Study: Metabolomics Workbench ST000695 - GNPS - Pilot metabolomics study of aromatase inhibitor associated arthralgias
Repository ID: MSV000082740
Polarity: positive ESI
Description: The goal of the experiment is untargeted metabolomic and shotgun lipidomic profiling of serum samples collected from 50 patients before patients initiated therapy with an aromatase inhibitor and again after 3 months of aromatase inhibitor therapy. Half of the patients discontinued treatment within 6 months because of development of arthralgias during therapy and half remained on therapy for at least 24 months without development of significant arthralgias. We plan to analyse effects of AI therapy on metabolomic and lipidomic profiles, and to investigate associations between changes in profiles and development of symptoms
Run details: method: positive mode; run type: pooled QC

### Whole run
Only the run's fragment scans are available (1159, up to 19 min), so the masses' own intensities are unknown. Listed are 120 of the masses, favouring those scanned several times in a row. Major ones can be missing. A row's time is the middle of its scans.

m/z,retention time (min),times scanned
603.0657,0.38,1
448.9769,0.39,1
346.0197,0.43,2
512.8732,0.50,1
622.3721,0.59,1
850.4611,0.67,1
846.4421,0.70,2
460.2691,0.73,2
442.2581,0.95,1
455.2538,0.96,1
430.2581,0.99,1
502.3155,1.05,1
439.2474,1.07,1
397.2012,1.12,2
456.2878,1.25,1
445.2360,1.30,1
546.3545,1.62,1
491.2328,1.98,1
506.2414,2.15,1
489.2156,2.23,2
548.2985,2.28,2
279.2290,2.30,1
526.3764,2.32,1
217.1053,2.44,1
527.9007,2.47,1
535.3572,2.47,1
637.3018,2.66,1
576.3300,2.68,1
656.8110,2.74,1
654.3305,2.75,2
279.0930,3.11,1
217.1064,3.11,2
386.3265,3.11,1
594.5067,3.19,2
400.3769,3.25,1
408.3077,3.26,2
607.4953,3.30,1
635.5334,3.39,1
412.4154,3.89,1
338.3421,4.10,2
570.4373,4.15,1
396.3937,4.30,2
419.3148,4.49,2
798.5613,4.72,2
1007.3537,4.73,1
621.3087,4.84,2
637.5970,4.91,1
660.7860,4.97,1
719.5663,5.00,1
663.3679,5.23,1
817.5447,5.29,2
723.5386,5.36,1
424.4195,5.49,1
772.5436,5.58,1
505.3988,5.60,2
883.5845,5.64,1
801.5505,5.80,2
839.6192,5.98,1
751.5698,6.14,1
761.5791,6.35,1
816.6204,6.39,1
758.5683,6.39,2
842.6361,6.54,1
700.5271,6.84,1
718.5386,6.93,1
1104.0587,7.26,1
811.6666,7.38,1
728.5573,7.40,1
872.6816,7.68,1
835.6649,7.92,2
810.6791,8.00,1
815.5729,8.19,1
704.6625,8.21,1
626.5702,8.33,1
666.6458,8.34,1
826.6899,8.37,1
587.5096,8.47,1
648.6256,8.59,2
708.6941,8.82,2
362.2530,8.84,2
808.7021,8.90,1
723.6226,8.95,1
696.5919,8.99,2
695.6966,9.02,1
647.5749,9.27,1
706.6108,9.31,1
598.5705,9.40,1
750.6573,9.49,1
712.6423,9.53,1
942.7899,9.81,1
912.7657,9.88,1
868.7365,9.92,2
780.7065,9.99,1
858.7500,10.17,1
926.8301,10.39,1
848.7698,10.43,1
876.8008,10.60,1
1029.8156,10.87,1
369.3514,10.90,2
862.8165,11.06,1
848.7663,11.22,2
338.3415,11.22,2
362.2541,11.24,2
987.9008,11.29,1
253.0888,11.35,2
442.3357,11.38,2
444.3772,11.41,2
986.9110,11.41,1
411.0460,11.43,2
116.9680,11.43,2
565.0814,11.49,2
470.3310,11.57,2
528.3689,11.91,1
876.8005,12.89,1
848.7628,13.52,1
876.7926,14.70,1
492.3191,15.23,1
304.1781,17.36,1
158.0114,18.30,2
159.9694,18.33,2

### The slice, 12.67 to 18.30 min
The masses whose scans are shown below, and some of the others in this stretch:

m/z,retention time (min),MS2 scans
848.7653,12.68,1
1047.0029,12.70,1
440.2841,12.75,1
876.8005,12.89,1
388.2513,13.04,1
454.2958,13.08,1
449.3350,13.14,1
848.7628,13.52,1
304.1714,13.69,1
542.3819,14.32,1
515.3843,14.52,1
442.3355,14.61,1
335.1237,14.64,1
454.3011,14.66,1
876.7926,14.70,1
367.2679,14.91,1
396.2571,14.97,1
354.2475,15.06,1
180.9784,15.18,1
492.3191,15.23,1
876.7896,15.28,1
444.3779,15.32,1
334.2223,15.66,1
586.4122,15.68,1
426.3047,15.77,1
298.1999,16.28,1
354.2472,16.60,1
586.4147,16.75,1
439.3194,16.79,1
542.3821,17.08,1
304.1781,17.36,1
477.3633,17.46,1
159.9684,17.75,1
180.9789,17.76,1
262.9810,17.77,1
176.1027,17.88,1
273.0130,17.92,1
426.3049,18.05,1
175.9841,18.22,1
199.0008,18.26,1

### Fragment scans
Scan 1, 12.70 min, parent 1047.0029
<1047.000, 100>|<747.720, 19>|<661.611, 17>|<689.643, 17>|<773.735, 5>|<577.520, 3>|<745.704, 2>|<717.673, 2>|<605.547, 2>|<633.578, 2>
Ion C67H132NO6+, likely [M+NH4]+ of C67H128O6; structure open.
Assigned peaks: 577.520: C37H69O4+; 605.547: C39H73O4+; 633.578: C41H77O4+; 661.611: C43H81O4+; 689.643: C45H85O4+; 717.673: C47H89O4+; 745.704: C49H93O4+; 747.720: C49H95O4+; 773.735: C51H97O4+; 1047.000: precursor

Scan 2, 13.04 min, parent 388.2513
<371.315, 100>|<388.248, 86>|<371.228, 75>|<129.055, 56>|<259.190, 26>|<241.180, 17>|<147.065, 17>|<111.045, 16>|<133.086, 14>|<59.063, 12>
Precursor loses NH3 to 371.228. Small ions: 111.045 C6H7O2+. No formula scored well. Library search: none.

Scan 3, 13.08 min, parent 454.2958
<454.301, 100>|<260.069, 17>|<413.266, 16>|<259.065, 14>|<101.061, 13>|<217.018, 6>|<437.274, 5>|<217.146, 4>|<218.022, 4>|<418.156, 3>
Small ions: 101.061 C5H9O2+. No formula scored well. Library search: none.

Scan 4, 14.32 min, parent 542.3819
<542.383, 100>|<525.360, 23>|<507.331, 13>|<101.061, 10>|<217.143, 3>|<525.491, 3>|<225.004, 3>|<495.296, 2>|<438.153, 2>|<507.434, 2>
Small ions: 101.061 C5H9O2+. No formula scored well. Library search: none.

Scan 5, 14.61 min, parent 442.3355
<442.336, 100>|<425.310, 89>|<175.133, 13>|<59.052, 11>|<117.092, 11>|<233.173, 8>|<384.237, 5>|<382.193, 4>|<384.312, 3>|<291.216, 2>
Precursor loses NH3 to 425.310. Small ions: 117.092 C6H13O2+. No formula scored well. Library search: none.

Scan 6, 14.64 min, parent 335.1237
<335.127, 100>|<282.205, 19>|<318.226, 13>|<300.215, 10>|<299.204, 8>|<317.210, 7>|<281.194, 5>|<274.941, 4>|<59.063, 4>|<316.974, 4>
No formula scored well. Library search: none.

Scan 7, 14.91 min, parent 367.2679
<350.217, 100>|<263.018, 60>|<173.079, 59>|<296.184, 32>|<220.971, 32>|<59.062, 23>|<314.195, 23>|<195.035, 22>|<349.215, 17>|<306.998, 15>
No formula scored well. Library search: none.

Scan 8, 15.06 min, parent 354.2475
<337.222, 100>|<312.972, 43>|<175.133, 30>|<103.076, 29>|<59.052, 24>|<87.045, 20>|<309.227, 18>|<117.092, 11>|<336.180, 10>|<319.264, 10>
Best ion formula, uncertain: C16H36NO7+. The call may need more than this one scan.
Assigned peaks: 103.076: C5H11O2+; 117.092: C6H13O2+; 175.133: C9H19O3+ loss of C7H17NO4; 309.227: C15H33O6+ loss of CH3NO; 337.222: C16H33O7+ loss of NH3

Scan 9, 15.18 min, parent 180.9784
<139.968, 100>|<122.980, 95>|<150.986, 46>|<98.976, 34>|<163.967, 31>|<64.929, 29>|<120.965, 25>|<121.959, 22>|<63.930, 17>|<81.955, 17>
Reads as inorganic or metal-containing ion.

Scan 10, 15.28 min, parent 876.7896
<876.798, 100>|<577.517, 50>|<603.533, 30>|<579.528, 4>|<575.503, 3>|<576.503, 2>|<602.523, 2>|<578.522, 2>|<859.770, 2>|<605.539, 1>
Best ion formula, uncertain: C55H104NO6+.

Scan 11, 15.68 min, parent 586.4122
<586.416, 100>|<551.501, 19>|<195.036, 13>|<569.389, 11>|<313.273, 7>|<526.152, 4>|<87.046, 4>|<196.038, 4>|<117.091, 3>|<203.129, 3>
Precursor loses NH3 to 569.389. No formula scored well. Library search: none.

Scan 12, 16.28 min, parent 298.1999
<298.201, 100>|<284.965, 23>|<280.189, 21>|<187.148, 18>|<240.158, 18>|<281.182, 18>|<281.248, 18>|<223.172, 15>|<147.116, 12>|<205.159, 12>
Precursor loses H2O to 280.189. No formula scored well. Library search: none.

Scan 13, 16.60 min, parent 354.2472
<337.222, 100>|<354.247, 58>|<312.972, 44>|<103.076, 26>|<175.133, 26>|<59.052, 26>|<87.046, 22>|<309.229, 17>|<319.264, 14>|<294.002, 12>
Precursor loses NH3 to 337.222, CH3NO to 309.229. Small ions: 103.076 C5H11O2+. No formula scored well. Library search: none.

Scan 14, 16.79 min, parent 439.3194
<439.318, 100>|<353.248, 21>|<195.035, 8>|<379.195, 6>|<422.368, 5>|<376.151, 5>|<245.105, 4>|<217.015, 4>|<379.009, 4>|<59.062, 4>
Best ion formula, uncertain: C29H43O3+.

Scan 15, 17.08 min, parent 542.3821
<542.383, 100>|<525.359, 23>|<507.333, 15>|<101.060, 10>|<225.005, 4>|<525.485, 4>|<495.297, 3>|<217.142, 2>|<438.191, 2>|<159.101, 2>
Precursor loses NH3 to 525.359. Formula candidates: C33H52NO5+ 0.68. If right, neutral C33H48O5, [M+NH4]+. If C33H52NO5+: assigned product ions: 525.359 C33H49O5+, 217.142 C11H21O4+, 159.101 C8H15O3+, 101.060 C5H9O2+. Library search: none.

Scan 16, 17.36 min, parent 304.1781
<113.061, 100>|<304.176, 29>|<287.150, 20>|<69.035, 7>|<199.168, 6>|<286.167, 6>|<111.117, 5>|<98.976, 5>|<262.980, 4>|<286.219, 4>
Small ions: 113.061 C6H9O2+, 111.117 C8H15+. Formula candidates: C14H27ClN3O2+ 0.10. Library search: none.

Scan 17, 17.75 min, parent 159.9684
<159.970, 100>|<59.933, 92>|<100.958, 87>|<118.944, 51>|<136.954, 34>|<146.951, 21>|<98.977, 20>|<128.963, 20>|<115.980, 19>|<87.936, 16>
Reads as inorganic or metal-containing ion.

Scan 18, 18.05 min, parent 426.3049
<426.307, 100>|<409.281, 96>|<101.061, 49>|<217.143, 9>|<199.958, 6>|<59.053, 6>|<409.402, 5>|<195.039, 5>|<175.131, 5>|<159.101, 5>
Best ion formula, uncertain: C20H44NO8+.
Ranked candidates for C20H40O8 [M+NH4]+: CC(=O)OCC(C)OCC(C)OCC(C)OCC(C)OCC(C)OCC(C)O (in silico) (0.11); something else (0.89)
Assigned peaks: 101.061: C5H9O2+; 159.101: C8H15O3+; 217.143: C11H21O4+; 409.281: C20H41O8+ loss of NH3; 426.307: precursor

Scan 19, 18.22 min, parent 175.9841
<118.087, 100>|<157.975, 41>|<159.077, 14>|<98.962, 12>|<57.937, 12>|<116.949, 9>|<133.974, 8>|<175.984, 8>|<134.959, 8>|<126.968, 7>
Reads as inorganic or metal-containing ion.

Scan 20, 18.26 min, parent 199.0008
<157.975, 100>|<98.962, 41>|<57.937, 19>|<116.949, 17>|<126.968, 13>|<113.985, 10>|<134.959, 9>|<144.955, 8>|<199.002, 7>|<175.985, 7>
Reads as inorganic or metal-containing ion.

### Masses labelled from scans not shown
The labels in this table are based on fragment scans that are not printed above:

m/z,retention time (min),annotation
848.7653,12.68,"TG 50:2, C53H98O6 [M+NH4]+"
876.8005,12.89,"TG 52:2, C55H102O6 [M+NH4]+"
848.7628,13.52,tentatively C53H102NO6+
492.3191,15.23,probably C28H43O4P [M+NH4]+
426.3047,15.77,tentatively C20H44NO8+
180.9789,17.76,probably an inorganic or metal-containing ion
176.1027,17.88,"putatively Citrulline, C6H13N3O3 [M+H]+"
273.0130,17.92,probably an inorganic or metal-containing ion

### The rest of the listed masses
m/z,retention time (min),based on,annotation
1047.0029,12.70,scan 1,probably C67H128O6 [M+NH4]+
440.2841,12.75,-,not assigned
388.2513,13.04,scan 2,not assigned
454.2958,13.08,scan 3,not assigned
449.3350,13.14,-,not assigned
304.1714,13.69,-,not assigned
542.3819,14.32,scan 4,not assigned
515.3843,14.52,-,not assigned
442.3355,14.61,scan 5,not assigned
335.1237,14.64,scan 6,not assigned
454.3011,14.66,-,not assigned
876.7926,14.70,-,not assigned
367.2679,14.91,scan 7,not assigned
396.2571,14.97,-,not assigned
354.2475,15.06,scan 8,tentatively C16H36NO7+
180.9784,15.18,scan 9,probably an inorganic or metal-containing ion
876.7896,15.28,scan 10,perhaps an isotope peak of C55H104NO6+
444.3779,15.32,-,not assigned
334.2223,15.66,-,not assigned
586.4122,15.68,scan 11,not assigned
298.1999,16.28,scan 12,not assigned
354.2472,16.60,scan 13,not assigned
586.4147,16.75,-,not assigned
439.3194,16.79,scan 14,tentatively C29H43O3+
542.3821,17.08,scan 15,not assigned
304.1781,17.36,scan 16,not assigned
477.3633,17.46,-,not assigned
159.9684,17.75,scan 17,probably an inorganic or metal-containing ion
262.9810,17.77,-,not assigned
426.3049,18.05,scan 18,tentatively C20H44NO8+
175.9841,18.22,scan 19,probably an inorganic or metal-containing ion
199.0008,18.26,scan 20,probably an inorganic or metal-containing ion